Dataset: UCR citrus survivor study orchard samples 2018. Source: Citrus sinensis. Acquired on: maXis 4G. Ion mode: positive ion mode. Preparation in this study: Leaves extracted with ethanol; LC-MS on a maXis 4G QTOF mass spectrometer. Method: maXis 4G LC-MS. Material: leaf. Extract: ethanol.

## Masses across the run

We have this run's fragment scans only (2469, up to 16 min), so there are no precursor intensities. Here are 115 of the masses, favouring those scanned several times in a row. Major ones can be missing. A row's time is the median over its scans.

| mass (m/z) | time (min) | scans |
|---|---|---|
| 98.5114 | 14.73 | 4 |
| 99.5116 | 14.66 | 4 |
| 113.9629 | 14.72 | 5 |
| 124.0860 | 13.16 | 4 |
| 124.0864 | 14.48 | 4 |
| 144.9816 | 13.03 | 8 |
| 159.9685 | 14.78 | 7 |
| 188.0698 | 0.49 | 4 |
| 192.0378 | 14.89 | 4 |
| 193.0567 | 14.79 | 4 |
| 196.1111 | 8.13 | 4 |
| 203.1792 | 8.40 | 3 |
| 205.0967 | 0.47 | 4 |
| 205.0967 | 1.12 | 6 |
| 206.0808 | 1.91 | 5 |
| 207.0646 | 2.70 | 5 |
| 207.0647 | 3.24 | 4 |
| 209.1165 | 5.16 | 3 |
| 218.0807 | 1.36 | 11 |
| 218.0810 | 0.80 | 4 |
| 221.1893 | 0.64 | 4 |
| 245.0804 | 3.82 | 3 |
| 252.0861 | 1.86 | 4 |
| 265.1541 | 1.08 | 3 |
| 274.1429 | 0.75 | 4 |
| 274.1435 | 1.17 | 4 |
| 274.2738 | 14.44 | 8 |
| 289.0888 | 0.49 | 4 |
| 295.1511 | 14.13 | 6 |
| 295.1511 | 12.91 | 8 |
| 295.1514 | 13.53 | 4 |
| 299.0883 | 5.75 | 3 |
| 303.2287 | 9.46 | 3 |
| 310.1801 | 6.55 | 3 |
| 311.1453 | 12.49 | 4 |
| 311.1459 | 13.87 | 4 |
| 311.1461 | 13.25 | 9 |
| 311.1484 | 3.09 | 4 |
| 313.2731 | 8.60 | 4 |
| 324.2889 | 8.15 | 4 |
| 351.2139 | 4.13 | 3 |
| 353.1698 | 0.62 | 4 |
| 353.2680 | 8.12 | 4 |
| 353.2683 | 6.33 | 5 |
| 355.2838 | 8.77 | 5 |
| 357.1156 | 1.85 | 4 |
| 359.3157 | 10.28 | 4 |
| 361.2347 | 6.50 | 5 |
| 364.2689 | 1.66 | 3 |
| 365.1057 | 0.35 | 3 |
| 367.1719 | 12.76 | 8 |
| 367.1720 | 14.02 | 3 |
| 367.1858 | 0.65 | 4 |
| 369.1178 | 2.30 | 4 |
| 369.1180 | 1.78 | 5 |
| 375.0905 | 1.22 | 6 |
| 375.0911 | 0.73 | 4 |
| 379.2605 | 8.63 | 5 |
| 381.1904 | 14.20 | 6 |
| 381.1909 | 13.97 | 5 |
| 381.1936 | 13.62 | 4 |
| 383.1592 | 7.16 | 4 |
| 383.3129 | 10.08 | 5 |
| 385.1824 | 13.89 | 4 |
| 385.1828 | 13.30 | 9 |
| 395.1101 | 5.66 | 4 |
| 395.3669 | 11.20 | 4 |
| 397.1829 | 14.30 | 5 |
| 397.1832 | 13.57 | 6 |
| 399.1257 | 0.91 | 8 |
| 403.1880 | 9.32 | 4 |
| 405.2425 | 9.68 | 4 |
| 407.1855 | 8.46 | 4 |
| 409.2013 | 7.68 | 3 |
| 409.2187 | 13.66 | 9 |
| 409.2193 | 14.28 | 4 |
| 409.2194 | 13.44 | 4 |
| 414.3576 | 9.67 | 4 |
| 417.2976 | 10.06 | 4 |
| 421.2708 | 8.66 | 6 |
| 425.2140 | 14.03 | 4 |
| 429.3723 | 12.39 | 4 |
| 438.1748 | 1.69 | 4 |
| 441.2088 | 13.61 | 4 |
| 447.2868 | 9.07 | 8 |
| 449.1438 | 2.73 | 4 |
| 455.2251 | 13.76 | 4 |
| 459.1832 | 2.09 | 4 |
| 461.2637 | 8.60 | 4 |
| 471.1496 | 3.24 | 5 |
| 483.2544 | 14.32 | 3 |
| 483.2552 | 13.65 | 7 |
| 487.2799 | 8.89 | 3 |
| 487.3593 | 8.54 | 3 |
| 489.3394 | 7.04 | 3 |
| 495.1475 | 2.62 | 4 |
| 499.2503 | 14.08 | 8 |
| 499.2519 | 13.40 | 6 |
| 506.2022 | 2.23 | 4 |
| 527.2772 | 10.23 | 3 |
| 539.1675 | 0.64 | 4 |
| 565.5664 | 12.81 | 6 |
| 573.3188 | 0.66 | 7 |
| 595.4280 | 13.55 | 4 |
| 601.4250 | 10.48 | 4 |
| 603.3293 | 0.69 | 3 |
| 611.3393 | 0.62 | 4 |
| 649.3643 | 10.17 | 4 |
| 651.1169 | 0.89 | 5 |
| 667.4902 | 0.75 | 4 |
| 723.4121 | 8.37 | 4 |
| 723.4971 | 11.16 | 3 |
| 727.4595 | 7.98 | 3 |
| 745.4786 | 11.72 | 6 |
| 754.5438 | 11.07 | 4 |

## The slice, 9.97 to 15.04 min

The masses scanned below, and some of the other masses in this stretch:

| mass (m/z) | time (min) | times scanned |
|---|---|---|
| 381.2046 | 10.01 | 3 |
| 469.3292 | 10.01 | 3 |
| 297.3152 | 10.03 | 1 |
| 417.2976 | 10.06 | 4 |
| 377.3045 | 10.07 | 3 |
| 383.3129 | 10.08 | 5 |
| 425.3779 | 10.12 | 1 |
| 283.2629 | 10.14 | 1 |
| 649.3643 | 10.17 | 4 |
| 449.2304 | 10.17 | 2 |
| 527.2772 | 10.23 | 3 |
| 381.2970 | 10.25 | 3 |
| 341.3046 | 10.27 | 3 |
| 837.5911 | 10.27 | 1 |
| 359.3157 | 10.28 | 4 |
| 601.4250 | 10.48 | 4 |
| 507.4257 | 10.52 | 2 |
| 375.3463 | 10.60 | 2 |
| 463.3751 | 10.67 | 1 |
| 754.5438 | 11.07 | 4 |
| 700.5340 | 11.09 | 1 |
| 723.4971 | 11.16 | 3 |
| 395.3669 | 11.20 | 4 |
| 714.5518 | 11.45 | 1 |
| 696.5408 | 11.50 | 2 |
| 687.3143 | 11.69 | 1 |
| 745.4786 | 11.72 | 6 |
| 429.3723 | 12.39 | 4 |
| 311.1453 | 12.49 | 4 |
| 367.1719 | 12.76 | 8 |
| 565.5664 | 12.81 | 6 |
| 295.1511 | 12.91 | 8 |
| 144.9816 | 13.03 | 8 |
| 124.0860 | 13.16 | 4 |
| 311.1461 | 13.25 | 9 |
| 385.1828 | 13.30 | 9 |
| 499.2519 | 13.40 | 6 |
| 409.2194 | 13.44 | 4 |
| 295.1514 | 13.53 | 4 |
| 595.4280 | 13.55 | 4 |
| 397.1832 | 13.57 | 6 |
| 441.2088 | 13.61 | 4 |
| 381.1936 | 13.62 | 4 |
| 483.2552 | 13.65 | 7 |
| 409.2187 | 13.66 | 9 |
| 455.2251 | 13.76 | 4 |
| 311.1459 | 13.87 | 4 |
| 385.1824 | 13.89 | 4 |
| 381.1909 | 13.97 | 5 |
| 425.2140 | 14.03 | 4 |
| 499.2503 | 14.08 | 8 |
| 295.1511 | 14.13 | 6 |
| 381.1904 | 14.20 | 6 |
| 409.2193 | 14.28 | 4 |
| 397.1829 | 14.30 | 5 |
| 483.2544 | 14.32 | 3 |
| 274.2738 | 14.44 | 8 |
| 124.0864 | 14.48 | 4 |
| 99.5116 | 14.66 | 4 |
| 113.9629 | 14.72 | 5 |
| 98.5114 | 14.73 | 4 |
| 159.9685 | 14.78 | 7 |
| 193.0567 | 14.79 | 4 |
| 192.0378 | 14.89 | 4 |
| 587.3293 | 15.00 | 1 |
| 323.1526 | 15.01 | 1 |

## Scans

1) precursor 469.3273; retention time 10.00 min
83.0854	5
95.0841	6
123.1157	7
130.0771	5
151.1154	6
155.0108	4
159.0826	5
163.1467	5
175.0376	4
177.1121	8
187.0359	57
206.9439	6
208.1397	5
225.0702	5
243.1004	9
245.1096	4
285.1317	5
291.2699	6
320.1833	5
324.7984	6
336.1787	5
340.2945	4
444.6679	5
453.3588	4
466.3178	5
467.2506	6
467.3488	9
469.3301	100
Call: Tentative composition C30H45O4+. This scan alone may not settle the call.

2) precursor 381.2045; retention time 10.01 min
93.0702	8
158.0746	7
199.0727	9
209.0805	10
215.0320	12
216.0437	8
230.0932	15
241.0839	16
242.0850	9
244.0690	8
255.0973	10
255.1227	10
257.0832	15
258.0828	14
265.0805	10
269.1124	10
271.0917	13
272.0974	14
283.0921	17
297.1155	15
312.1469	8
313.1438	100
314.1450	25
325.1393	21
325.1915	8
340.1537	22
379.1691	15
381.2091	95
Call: Losses from the precursor: C4H8 to 325.1393. Fragments with one fitting formula: 93.0702 C7H9+.

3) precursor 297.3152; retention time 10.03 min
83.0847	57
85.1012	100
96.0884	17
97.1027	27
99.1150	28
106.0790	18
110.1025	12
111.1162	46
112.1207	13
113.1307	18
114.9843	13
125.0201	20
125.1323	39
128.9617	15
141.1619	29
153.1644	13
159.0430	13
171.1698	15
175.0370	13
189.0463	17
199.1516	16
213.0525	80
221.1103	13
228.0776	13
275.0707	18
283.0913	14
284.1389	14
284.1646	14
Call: Tentatively the lipid FOH 20:1 (C20H40O, [M+H]+). Much of the strong signal is not assigned to this ion.

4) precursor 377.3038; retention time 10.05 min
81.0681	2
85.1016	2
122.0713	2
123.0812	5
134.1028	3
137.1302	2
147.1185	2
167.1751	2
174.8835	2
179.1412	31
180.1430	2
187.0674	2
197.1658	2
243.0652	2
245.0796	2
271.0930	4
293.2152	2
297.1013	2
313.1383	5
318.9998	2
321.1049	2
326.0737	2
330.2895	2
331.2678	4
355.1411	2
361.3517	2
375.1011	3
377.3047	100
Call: Tentative composition C24H41O3+.
Fragment ions:
  85.1016 = C6H13+
  179.1412 = C12H19O+
  377.3047 = C24H41O3+ precursor

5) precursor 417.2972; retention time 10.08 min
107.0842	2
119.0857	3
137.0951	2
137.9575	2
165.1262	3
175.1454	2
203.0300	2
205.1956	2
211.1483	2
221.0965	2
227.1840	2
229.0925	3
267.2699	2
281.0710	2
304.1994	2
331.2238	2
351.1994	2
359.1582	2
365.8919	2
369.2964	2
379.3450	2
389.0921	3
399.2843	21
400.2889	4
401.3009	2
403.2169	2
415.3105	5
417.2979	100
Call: Tentative composition C24H42NaO4+. This scan alone may not settle the call.
Fragment ions:
  107.0842 = C8H11+
  119.0857 = C9H11+
  137.0951 = C9H13O+
  165.1262 = C11H17O+
  211.1483 = C16H19+
  399.2843 = C24H40NaO3+
  417.2979 = C24H42NaO4+ precursor

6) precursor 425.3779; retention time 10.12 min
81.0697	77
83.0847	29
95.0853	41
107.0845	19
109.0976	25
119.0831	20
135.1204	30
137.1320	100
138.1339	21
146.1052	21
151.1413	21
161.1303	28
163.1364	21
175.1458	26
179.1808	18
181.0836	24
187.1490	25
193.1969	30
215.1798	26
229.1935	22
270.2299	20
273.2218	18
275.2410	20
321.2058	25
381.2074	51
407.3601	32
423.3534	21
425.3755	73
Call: Composition C30H49O+; not identified further. Much of the strong signal is not assigned to this ion.

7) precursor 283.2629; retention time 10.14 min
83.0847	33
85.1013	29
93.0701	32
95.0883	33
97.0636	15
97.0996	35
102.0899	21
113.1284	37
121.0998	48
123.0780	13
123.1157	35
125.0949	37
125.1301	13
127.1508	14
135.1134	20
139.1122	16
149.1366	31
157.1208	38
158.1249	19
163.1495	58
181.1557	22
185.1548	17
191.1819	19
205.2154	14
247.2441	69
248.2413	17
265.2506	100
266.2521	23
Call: Composition C18H35O2+; not identified further.

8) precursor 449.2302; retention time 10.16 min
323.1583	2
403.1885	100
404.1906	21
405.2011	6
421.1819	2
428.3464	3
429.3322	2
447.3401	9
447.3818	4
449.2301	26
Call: Likely formula C26H34O5 ([M+Na]+, ion C26H34NaO5+).
Fragment ions:
  403.1885 = C24H28NaO4+
  449.2301 = C26H34NaO5+ precursor

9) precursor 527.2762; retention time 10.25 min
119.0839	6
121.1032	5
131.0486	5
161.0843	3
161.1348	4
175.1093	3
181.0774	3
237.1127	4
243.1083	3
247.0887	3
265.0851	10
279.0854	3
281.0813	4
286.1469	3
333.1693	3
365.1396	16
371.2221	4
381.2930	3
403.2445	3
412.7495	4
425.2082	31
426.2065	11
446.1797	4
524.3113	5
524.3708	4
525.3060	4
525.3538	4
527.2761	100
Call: Not annotated.

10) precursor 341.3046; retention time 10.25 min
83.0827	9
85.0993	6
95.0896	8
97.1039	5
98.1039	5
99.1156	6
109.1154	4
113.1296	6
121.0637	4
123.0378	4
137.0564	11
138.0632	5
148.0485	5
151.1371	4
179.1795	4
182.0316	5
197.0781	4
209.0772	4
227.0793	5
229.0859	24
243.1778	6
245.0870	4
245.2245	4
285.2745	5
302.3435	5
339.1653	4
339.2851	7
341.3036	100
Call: Tentative composition C21H41O3+.

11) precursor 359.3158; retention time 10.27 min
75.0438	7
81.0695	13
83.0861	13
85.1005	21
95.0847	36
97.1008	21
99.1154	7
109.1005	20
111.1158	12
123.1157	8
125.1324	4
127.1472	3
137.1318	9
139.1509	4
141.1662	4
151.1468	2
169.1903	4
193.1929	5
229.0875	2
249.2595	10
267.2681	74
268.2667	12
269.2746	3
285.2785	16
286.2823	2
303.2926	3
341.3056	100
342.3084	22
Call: C21H42O4, [M+H]+: MG 18:0 or an isomer (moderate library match). Compound class: monoacylglycerol.
Fragment ions:
  75.0438 = C3H7O2+
  81.0695 = C6H9+
  83.0861 = C6H11+
  85.1005 = C6H13+
  95.0847 = C7H11+
  97.1008 = C7H13+
  99.1154 = C7H15+
  109.1005 = C8H13+
  111.1158 = C8H15+
  123.1157 = C9H15+
  125.1324 = C9H17+
  137.1318 = C10H17+
  151.1468 = C11H19+
  267.2681 = C18H35O+
  285.2785 = C18H37O2+
  341.3056 = C21H41O3+

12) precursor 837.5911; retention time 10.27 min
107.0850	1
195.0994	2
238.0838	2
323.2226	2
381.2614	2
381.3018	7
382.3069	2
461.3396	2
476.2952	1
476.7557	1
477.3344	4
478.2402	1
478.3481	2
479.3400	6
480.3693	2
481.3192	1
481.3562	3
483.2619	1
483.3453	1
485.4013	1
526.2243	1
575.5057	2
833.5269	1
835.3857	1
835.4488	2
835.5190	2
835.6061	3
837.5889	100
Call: Fragments with one fitting formula: 107.0850 C8H11+.

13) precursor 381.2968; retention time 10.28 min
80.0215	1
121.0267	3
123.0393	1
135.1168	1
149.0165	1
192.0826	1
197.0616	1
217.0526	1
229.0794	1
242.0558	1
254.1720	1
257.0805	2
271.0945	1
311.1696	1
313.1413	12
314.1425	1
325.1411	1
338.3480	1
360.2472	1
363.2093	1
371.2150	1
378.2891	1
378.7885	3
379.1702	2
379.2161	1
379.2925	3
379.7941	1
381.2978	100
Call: Comes out with scan 11, and the two masses fit one molecule, C21H42O4, as [M+H]+ there and [M+Na]+ here. So this ion is probably C21H42NaO4+.

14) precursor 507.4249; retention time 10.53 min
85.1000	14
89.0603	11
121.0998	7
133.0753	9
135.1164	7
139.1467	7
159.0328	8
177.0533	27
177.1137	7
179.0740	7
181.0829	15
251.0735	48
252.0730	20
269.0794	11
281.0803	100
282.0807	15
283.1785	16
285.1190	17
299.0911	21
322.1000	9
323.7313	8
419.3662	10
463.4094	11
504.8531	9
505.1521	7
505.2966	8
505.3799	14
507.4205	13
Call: Fragments with one fitting formula: 139.1467 C10H19+, 135.1164 C10H15+, 133.0753 C8H9N2+, 89.0603 C4H9O2+, 85.1000 C6H13+.

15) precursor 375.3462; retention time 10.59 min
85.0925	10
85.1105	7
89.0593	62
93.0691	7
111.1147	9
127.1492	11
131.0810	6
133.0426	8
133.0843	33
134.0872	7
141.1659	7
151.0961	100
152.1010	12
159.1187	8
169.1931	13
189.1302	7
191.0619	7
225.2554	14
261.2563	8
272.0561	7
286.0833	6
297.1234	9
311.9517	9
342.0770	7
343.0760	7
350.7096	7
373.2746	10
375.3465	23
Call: Likely formula C22H46O4 ([M+H]+, ion C22H47O4+). Class: Organooxygen compounds.
Fragment ions:
  93.0691 = C7H9+
  151.0961 = C6H15O4+
  169.1931 = C12H25+
  225.2554 = C16H33+
  261.2563 = C19H33+
  375.3465 = C22H47O4+ precursor
Candidates for C22H46O4 [M+H]+, with the chance of each:
  2-[2-(2-hexadecoxyethoxy)ethoxy]ethanol, CCCCCCCCCCCCCCCCOCCOCCOCCO (0.38)
  2-[2-(2-hexadecan-6-yloxyethoxy)ethoxy]ethanol, CCCCCCCCCCC(CCCCC)OCCOCCOCCO (0.04)
  2-[2-[2-(2-hexyldecoxy)ethoxy]ethoxy]ethanol, CCCCCCCCC(CCCCCC)COCCOCCOCCO (0.03)
  2-(3-hexadecoxy-2-methoxypropoxy)ethanol, CCCCCCCCCCCCCCCCOCC(COCCO)OC (0.03)
  not listed (0.52)

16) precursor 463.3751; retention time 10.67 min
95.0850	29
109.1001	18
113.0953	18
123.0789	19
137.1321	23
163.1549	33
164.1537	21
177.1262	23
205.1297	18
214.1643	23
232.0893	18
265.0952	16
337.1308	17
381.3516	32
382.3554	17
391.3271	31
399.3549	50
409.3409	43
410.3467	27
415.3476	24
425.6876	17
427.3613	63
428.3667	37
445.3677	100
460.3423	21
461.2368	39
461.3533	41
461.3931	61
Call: Losses from the precursor: 3 H2O to 409.3409. Fragments with one fitting formula: 163.1549 C6H19N4O+, 137.1321 C10H17+, 109.1001 C8H13+, 95.0850 C7H11+.

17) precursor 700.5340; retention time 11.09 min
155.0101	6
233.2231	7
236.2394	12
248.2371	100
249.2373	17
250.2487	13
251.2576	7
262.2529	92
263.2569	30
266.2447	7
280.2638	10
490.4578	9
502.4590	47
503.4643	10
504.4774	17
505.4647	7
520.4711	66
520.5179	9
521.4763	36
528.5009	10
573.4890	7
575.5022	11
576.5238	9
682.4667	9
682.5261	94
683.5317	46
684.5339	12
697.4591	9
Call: [M+H]+ of HexCer 33:2;O3, C39H73NO9.
Fragment ions:
  248.2371 = C17H30N+
  262.2529 = C18H32N+
  266.2447 = C17H32NO+
  280.2638 = C18H34NO+
  490.4578 = C32H60NO2+
  502.4590 = C33H60NO2+
  504.4774 = C33H62NO2+
  520.4711 = C33H62NO3+
  573.4890 = C37H65O4+
  575.5022 = C37H67O4+
  682.5261 = C39H72NO8+

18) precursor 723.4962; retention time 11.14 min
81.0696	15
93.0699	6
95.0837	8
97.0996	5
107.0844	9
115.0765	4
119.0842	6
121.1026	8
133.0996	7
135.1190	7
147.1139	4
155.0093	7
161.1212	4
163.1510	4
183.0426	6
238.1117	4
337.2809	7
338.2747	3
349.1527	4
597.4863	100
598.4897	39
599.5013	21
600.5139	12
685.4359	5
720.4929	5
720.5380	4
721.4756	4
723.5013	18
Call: Likely formula C41H71O8P ([M+H]+, ion C41H72O8P+).
Fragment ions:
  81.0696 = C6H9+
  93.0699 = C7H9+
  97.0996 = C7H13+
  107.0844 = C8H11+
  119.0842 = C9H11+
  133.0996 = C10H13+
  155.0093 = C3H8O5P+
  183.0426 = C12H7O2+
  599.5013 = C39H67O4+
Candidates for C41H71O8P [M+H]+, with the chance of each:
  CCC=CCC=CCC=CCCCCCCCC(=O)OC(COC(=O)CCCCCCCC=CCC=CCCCCC)COP(=O)(O)OCC (0.47)
  not listed (0.53)

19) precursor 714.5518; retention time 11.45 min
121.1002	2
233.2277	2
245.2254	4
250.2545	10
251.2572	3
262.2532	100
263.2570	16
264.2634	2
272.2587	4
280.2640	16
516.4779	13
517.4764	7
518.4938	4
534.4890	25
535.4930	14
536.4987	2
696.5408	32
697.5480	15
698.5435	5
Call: Tentatively the lipid HexCer 34:2;O3 (C40H75NO9, [M+H]+).
Fragment ions:
  262.2532 = C18H32N+
  272.2587 = C16H34NO2+
  280.2640 = C18H34NO+
  516.4779 = C34H62NO2+
  534.4890 = C34H64NO3+
  696.5408 = C40H74NO8+
  697.5480 = C40H75NO8+•

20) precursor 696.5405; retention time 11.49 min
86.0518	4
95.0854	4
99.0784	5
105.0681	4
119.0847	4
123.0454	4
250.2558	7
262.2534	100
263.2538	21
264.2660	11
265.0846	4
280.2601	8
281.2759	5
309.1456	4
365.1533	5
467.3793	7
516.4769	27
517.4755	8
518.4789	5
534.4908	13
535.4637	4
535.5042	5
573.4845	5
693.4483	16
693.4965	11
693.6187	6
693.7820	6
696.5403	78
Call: Elutes with scan 19, and together they fit one molecule, C40H75NO9, as [M+H]+ there and [M+H-H2O]+ here. The ion is then C40H74NO8+.
Fragment ions:
  119.0847 = C9H11+
  262.2534 = C18H32N+
  264.2660 = C18H34N+
  265.0846 = C17H13O3+
  280.2601 = C18H34NO+
  309.1456 = C20H21O3+
  516.4769 = C34H62NO2+
  517.4755 = C38H61+
  535.5042 = C35H67O3+
  573.4845 = C37H65O4+
  696.5403 = C40H74NO8+ precursor

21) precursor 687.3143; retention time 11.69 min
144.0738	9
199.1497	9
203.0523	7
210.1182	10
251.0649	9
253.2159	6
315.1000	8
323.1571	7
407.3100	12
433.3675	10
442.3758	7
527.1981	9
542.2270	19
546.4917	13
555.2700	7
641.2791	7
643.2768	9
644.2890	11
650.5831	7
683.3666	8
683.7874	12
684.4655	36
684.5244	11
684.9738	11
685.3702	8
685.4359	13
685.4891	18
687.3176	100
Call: Losses from the precursor: C5H8O4 to 555.2700.

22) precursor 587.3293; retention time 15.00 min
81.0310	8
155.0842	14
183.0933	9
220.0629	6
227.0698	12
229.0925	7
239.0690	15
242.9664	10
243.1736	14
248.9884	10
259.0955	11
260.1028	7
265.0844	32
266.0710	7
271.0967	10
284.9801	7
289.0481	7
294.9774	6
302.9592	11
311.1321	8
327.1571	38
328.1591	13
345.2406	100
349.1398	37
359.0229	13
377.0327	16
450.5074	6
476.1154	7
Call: Likely formula C35H48O6 ([M+Na]+, ion C35H48NaO6+). This scan alone may not settle the call.
Fragment ions:
  81.0310 = C3H6NaO+
  155.0842 = C12H11+
  227.0698 = C14H11O3+
  239.0690 = C15H11O3+
  243.1736 = C17H23O+
  259.0955 = C15H15O4+
  265.0844 = C17H13O3+
  271.0967 = C16H15O4+

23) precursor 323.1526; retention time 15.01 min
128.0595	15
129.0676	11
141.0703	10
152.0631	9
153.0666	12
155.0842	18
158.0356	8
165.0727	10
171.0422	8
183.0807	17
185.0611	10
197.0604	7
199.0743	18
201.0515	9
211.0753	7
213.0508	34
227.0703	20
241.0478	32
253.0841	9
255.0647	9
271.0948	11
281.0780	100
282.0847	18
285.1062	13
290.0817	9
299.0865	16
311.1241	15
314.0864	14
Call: Fragments with one fitting formula: 155.0842 C12H11+, 141.0703 C11H9+.

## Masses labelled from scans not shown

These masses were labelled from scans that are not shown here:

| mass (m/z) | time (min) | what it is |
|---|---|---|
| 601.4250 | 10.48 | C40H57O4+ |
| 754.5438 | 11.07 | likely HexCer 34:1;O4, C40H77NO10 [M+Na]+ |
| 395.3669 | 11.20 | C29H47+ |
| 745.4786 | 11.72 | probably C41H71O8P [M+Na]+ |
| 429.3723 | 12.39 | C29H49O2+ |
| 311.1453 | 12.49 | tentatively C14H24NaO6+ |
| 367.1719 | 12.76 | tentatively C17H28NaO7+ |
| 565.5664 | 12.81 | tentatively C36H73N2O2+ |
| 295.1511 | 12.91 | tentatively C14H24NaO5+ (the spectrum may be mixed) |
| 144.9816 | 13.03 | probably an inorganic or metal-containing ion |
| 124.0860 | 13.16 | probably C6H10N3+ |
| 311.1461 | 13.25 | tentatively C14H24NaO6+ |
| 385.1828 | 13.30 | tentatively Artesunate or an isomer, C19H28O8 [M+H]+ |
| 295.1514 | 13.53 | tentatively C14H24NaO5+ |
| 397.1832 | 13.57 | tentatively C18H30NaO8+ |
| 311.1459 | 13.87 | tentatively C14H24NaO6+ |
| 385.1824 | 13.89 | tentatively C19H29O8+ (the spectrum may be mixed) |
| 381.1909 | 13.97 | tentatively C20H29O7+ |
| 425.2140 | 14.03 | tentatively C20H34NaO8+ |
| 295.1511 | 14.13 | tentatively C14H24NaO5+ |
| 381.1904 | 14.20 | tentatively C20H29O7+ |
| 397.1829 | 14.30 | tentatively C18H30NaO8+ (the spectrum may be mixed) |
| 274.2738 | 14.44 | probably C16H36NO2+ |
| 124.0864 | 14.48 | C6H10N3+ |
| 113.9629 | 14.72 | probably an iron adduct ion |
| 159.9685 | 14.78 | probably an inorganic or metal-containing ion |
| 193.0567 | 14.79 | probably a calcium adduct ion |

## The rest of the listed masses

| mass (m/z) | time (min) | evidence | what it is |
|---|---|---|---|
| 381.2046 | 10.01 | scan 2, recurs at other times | unknown (perhaps background, or a peak's tail) |
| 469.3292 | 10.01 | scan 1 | tentatively C30H45O4+ |
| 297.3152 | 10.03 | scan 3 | tentatively FOH 20:1, C20H40O [M+H]+ (the spectrum may be mixed) |
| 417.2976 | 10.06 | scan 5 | tentatively C24H42NaO4+ |
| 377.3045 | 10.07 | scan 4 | tentatively C24H41O3+ |
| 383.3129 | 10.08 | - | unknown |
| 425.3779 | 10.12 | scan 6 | probably C30H49O+ (the spectrum may be mixed) |
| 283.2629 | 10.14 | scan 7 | probably C18H35O2+ |
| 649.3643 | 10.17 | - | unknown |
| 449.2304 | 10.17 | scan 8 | probably C26H34O5 [M+Na]+ |
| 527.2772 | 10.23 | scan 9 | unknown |
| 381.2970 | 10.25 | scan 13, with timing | probably [M+Na]+ of the molecule that gives 359.3157 (tentatively MG 18:0 or an isomer) |
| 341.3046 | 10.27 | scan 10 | tentatively C21H41O3+ |
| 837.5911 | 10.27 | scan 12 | unknown |
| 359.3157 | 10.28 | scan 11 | tentatively MG 18:0 or an isomer, C21H42O4 [M+H]+ |
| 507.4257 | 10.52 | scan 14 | unknown |
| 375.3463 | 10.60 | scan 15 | probably C22H46O4 [M+H]+ |
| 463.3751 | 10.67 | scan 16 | unknown |
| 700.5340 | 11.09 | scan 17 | HexCer 33:2;O3, C39H73NO9 [M+H]+ |
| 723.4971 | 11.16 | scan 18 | probably C41H71O8P [M+H]+ |
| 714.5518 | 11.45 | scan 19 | tentatively HexCer 34:2;O3, C40H75NO9 [M+H]+ |
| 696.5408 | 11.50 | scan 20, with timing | probably [M+H-H2O]+ of the molecule that gives 714.5518 (tentatively HexCer 34:2;O3) |
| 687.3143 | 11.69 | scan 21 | unknown |
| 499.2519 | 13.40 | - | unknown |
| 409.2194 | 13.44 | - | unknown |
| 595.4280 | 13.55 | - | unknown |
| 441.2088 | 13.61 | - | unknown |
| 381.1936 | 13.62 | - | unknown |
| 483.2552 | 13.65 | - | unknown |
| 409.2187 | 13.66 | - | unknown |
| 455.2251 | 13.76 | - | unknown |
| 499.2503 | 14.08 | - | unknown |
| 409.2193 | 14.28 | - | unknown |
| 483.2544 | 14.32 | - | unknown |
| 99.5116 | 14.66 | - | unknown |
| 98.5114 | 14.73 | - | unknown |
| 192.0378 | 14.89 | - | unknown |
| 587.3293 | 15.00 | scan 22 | probably C35H48O6 [M+Na]+ |
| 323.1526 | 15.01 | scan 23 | unknown |

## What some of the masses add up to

- At 10.28 min, 2 masses probably come from one molecule, tentatively MG 18:0 or an isomer (C21H42O4): 359.3157 [M+H]+ and 381.2970 [M+Na]+.
- At 11.45 min, 2 masses probably come from one molecule, tentatively HexCer 34:2;O3 (C40H75NO9): 714.5518 [M+H]+ and 696.5408 [M+H-H2O]+.